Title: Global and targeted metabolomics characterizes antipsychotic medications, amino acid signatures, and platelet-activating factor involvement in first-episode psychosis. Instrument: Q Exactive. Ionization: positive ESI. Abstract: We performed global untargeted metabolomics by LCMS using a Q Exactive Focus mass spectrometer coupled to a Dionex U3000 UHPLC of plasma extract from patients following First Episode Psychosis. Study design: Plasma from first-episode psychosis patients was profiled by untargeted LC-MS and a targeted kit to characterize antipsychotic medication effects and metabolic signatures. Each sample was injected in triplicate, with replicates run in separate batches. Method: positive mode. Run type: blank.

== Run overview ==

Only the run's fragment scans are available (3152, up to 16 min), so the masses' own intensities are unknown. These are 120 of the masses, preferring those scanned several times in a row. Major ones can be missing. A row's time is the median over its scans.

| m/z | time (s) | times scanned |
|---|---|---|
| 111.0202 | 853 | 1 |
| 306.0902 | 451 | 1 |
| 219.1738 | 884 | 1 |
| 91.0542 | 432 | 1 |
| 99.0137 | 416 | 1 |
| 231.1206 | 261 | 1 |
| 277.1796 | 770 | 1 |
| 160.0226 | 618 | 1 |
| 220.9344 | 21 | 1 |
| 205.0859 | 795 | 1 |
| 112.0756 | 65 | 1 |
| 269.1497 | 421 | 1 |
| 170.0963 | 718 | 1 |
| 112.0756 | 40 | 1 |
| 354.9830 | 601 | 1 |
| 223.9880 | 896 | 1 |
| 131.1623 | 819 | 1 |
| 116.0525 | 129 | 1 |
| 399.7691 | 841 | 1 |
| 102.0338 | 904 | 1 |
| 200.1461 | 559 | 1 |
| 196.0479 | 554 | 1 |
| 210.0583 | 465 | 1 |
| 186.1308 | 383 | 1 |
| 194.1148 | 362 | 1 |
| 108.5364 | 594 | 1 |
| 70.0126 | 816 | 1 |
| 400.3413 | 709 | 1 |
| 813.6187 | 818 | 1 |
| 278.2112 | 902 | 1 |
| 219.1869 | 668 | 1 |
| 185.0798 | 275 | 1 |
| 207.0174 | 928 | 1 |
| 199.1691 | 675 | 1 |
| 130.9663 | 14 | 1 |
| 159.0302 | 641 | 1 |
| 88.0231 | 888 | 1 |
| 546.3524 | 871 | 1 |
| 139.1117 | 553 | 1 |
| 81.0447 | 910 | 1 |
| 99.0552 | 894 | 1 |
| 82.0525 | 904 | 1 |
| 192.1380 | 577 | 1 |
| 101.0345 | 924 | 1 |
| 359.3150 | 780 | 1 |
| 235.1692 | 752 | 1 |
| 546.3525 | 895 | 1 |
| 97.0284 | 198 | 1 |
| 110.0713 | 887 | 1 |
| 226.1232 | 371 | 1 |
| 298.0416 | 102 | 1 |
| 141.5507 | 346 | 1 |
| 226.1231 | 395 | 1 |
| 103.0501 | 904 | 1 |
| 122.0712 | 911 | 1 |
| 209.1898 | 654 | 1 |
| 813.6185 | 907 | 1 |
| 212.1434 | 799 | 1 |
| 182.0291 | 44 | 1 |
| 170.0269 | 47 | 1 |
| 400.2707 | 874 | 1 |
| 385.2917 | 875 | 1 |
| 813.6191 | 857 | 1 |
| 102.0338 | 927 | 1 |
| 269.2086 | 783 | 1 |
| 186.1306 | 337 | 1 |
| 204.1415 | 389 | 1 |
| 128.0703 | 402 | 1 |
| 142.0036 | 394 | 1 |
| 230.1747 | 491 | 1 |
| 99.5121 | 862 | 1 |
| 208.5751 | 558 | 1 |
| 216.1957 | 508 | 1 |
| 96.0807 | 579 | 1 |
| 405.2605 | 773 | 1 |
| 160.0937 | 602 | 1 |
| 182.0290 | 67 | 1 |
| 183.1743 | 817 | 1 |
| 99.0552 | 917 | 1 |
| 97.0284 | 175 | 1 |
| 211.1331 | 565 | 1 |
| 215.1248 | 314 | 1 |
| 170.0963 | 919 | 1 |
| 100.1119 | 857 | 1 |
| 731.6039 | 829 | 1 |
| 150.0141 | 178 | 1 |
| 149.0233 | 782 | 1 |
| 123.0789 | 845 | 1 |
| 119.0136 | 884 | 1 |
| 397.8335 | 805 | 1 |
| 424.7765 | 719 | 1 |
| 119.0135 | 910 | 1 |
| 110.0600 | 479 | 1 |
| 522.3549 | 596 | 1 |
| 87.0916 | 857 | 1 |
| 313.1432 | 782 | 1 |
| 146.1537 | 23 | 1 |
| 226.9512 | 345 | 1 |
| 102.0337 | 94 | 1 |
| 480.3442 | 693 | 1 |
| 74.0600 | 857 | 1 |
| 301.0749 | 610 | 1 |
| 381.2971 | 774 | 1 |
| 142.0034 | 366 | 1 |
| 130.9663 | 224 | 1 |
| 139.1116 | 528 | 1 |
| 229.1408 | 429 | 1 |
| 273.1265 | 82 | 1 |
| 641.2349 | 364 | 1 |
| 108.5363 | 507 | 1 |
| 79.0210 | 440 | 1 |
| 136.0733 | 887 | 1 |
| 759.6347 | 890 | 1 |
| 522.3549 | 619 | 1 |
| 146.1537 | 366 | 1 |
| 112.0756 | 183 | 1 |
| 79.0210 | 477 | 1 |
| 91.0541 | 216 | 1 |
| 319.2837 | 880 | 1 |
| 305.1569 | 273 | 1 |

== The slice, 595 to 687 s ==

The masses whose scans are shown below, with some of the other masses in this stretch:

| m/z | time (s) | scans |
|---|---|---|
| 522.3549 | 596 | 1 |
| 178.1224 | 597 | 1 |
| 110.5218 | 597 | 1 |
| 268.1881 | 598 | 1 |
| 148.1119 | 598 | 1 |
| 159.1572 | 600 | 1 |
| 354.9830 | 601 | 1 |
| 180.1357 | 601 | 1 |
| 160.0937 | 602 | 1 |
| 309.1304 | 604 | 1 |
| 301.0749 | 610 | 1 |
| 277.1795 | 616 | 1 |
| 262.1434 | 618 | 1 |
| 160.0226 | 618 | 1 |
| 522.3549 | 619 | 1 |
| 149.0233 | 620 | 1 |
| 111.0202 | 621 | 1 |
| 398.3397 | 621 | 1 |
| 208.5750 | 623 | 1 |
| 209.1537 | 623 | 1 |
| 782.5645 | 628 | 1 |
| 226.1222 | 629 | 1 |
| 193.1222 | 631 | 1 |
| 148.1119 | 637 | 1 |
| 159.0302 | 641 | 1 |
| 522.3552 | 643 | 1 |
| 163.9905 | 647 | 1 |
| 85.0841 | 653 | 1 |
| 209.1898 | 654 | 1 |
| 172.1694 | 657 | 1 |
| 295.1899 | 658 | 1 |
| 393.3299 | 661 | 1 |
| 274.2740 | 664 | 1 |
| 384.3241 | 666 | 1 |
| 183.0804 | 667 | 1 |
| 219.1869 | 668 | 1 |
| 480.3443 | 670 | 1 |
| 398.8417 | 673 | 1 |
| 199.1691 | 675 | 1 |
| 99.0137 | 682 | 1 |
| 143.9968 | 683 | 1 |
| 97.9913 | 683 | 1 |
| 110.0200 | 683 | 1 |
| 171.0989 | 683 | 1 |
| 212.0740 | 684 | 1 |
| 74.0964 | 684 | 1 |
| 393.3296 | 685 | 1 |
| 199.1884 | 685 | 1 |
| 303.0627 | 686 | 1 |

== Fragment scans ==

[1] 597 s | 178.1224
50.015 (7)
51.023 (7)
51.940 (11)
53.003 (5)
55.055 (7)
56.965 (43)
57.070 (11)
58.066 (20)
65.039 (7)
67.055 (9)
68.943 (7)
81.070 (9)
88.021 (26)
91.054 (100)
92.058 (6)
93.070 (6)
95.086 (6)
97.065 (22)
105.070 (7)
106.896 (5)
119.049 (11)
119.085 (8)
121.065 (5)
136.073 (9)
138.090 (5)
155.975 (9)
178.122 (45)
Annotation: C11H16NO+; most likely C11H15NO as [M+H]+. No structure assigned. (p = 0.80).
Assigned peaks:
  51.023 C4H3+
  53.003 C3HO+
  55.055 C4H7+
  57.070 C4H9+
  58.066 C3H8N+
  65.039 C5H5+
  67.055 C5H7+
  81.070 C6H9+ (loss of C5H7NO)
  91.054 C7H7+ (loss of C4H9NO)
  93.070 C7H9+ (loss of C4H7NO)
  95.086 C7H11+ (loss of C4H5NO)
  97.065 C6H9O+ (loss of C5H7N)
  105.070 C8H9+ (loss of C3H7NO)
  119.049 C8H7O+ (loss of C3H9N)
  119.085 C9H11+ (loss of C2H5NO)
  121.065 C8H9O+ (loss of C3H7N)
  178.122 C11H16NO+ precursor

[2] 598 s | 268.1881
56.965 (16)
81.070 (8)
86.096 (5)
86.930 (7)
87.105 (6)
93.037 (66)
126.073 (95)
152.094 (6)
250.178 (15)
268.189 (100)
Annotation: Neutral losses: H2O to 250.178. By mass alone: 86.096 C5H12N+. No confident formula. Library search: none.

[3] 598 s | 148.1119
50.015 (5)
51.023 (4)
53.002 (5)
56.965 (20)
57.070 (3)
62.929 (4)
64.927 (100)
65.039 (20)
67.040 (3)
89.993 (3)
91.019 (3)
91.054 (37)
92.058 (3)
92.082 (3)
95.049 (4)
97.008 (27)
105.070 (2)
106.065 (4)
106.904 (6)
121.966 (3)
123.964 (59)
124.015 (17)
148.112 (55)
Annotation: Tentative composition C10H14N+. The call may need more than this one scan. Some main peaks are unassigned, so the spectrum may be mixed.

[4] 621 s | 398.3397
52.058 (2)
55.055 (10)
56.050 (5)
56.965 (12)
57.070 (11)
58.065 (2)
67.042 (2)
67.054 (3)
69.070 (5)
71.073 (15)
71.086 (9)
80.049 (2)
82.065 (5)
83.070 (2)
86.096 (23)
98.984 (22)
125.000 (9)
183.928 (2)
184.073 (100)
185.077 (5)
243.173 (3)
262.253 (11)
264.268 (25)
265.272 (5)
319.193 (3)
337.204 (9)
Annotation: By mass alone: 86.096 C5H12N+, 71.086 C5H11+, 57.070 C4H9+, 56.050 C3H6N+, 55.055 C4H7+. No confident formula. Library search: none.

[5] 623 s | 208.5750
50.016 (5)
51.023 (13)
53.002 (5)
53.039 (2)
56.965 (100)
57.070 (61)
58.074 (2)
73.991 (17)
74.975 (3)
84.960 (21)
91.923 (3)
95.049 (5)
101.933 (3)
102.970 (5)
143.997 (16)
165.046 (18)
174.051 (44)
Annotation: No confident formula. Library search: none.

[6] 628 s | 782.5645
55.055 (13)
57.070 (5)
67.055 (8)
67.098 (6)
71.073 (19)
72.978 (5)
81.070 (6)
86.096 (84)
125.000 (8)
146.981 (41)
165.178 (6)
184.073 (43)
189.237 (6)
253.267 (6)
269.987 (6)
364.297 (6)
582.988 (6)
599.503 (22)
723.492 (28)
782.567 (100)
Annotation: C42H82NNaO8P+; most likely C42H82NO8P as [M+Na]+. No structure assigned. (p = 0.71). Likely class: Glycerophospholipids.
Assigned peaks:
  55.055 C4H7+
  57.070 C4H9+
  67.055 C5H7+
  81.070 C6H9+
  86.096 C5H12N+
  146.981 C2H5NaO4P+
  723.492 C39H73NaO8P+ (loss of C3H9N)
  782.567 C42H82NNaO8P+ precursor

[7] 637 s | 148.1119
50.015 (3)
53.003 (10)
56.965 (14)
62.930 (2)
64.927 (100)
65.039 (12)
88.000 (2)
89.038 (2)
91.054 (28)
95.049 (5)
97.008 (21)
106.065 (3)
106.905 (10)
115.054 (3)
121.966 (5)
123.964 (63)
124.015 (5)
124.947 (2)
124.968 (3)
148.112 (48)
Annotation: By mass alone: 91.054 C7H7+, 65.039 C5H5+. Possible markers: 91.054 (benzyl or tropylium). No confident formula. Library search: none.

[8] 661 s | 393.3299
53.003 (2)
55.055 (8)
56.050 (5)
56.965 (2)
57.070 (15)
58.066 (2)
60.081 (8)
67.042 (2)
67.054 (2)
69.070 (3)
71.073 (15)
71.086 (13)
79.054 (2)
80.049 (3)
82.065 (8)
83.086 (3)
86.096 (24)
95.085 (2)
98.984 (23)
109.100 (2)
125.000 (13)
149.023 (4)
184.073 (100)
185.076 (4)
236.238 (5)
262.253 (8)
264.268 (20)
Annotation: By mass alone: 86.096 C5H12N+, 82.065 C5H8N+, 71.086 C5H11+, 60.081 C3H10N+, 57.070 C4H9+, 55.055 C4H7+. No confident formula. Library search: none.

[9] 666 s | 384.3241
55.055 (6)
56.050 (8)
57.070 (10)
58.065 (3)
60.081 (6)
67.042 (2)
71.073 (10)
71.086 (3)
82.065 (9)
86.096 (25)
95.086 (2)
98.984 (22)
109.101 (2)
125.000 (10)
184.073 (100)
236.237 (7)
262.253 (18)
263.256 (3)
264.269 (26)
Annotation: By mass alone: 86.096 C5H12N+, 82.065 C5H8N+, 60.081 C3H10N+, 57.070 C4H9+, 56.050 C3H6N+, 55.055 C4H7+. No confident formula. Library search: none.

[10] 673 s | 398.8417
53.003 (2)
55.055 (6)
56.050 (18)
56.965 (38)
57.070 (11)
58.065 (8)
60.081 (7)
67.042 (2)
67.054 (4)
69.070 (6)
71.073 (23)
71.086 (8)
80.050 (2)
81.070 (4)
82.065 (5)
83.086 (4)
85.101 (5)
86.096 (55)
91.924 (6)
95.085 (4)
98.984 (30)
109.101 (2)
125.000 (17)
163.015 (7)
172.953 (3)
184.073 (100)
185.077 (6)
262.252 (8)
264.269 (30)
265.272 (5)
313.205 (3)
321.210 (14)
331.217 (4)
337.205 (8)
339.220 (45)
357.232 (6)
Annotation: By mass alone: 86.096 C5H12N+, 82.065 C5H8N+, 71.086 C5H11+, 69.070 C5H9+, 60.081 C3H10N+, 58.065 C3H8N+, 57.070 C4H9+, 56.050 C3H6N+, 55.055 C4H7+. No confident formula. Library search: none.

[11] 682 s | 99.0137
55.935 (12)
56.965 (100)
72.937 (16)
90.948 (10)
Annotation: Reads as inorganic or metal-containing ion. (p = 0.80)

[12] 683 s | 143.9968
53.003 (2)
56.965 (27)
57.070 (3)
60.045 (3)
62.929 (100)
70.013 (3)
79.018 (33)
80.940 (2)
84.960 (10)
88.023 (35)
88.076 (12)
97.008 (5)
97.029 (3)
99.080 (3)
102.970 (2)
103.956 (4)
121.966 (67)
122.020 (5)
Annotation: Reads as inorganic or metal-containing ion. (p = 0.80)

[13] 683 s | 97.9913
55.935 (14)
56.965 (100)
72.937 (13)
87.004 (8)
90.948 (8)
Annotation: Reads as inorganic or metal-containing ion. (p = 0.80)

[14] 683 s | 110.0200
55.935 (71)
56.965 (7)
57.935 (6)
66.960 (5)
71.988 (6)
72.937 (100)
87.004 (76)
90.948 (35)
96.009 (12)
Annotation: Reads as inorganic or metal-containing ion. (p = 0.80)

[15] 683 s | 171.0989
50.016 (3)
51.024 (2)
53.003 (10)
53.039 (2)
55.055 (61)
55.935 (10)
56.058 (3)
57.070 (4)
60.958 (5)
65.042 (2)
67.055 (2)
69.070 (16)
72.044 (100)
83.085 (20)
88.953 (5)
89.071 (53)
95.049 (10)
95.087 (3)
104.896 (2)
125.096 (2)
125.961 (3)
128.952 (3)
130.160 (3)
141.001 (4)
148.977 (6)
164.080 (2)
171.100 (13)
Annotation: Ion formula C12H12N+; adduct and structure open. What was isolated is the M+1 isotope of that ion.

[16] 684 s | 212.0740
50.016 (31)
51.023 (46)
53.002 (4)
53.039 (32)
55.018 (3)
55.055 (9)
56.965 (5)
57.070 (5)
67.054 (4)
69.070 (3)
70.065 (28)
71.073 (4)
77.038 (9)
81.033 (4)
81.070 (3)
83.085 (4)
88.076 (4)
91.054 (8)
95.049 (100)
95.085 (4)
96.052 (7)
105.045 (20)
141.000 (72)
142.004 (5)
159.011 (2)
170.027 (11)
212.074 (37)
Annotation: Tentative composition C10H14NO2S+. (p = 0.54).
Assigned peaks:
  50.016 C4H2+•
  51.023 C4H3+
  53.039 C4H5+
  55.055 C4H7+
  57.070 C4H9+
  67.054 C5H7+
  70.065 C4H8N+
  77.038 C6H5+
  83.085 C6H11+
  91.054 C7H7+
  95.049 C6H7O+
  95.085 C7H11+
  141.000 C6H5O2S+ (loss of C4H9N)
  170.027 C7H8NO2S+ (loss of C3H6)
  212.074 C10H14NO2S+ precursor
Chance of each structure for C10H13NO2S [M+H]+:
  1-(benzenesulfonyl)pyrrolidine, O=S(=O)(c1ccccc1)N1CCCC1, p=44%
  something else, p=56%

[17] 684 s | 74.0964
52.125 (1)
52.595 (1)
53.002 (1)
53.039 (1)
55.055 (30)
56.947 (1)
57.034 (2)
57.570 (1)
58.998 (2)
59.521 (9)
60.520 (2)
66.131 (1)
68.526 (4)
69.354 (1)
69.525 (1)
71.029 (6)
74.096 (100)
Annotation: Tentative composition C4H12N+.

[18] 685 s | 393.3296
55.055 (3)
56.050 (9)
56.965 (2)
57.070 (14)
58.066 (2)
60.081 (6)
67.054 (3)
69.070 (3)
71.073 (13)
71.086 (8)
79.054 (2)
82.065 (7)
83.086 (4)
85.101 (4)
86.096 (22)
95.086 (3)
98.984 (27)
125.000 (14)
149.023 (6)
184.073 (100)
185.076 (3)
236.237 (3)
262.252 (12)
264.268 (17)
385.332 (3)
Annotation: By mass alone: 86.096 C5H12N+, 82.065 C5H8N+, 71.086 C5H11+, 60.081 C3H10N+, 57.070 C4H9+, 56.050 C3H6N+. No confident formula. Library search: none.

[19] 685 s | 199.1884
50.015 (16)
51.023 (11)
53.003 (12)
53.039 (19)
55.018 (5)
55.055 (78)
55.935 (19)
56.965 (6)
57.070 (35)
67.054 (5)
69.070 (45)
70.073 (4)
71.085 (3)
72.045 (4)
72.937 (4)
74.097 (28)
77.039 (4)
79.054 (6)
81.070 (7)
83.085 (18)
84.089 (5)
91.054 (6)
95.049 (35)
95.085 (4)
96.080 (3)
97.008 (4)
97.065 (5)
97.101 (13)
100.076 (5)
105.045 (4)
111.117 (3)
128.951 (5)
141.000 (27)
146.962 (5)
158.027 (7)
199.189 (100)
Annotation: C12H24NO+; most likely C12H23NO as [M+H]+. No structure assigned. What was isolated is the M+1 isotope of that ion. (p = 0.91)

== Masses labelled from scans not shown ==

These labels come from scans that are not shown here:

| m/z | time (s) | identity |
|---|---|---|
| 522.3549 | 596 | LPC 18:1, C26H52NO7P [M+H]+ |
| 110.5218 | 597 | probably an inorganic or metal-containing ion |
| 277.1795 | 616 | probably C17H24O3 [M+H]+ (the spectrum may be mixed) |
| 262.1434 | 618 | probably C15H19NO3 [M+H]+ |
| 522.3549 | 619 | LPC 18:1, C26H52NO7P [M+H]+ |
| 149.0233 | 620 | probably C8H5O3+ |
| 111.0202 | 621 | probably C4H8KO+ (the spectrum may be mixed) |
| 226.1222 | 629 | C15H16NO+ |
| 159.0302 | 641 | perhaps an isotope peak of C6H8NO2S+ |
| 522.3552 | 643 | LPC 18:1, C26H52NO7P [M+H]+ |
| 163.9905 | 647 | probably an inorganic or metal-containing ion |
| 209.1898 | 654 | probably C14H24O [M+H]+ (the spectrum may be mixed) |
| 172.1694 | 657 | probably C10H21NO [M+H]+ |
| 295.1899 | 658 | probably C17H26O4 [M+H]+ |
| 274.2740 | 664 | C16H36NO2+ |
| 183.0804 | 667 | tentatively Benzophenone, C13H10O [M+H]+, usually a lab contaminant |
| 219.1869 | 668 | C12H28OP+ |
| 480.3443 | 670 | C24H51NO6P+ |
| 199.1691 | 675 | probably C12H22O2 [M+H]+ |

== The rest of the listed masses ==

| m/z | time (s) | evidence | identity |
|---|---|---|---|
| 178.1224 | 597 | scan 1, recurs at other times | probably C11H15NO [M+H]+ (perhaps background, or a peak's tail) |
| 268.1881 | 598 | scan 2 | unlabelled |
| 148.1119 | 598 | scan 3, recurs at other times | tentatively C10H14N+ (the spectrum may be mixed) (perhaps background, or a peak's tail) |
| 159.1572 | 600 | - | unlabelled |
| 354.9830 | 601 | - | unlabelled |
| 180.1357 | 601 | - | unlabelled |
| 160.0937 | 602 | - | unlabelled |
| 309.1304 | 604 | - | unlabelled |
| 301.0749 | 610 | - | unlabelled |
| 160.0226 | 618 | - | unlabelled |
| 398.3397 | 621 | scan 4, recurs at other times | unlabelled (perhaps background, or a peak's tail) |
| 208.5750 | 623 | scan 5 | unlabelled |
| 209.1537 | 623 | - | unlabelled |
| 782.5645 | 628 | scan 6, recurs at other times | probably C42H82NO8P [M+Na]+ (perhaps background, or a peak's tail) |
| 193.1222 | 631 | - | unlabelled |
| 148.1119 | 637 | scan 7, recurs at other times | unlabelled (perhaps background, or a peak's tail) |
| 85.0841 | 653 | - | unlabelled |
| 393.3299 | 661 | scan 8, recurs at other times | unlabelled (perhaps background, or a peak's tail) |
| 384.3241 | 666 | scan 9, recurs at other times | unlabelled (perhaps background, or a peak's tail) |
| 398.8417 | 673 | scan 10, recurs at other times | unlabelled (perhaps background, or a peak's tail) |
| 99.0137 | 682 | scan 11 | probably an inorganic or metal-containing ion |
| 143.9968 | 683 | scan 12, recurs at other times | probably an inorganic or metal-containing ion (perhaps background, or a peak's tail) |
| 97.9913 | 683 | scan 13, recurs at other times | probably an inorganic or metal-containing ion (perhaps background, or a peak's tail) |
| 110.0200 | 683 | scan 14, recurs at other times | probably an inorganic or metal-containing ion (perhaps background, or a peak's tail) |
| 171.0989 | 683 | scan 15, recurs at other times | perhaps an isotope peak of C12H12N+ (perhaps background, or a peak's tail) |
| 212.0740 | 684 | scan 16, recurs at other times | tentatively C10H14NO2S+ (perhaps background, or a peak's tail) |
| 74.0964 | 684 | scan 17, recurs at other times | tentatively C4H12N+ (perhaps background, or a peak's tail) |
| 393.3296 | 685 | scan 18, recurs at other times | unlabelled (perhaps background, or a peak's tail) |
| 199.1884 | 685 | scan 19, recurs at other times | perhaps an isotope peak of C12H24NO+ (perhaps background, or a peak's tail) |
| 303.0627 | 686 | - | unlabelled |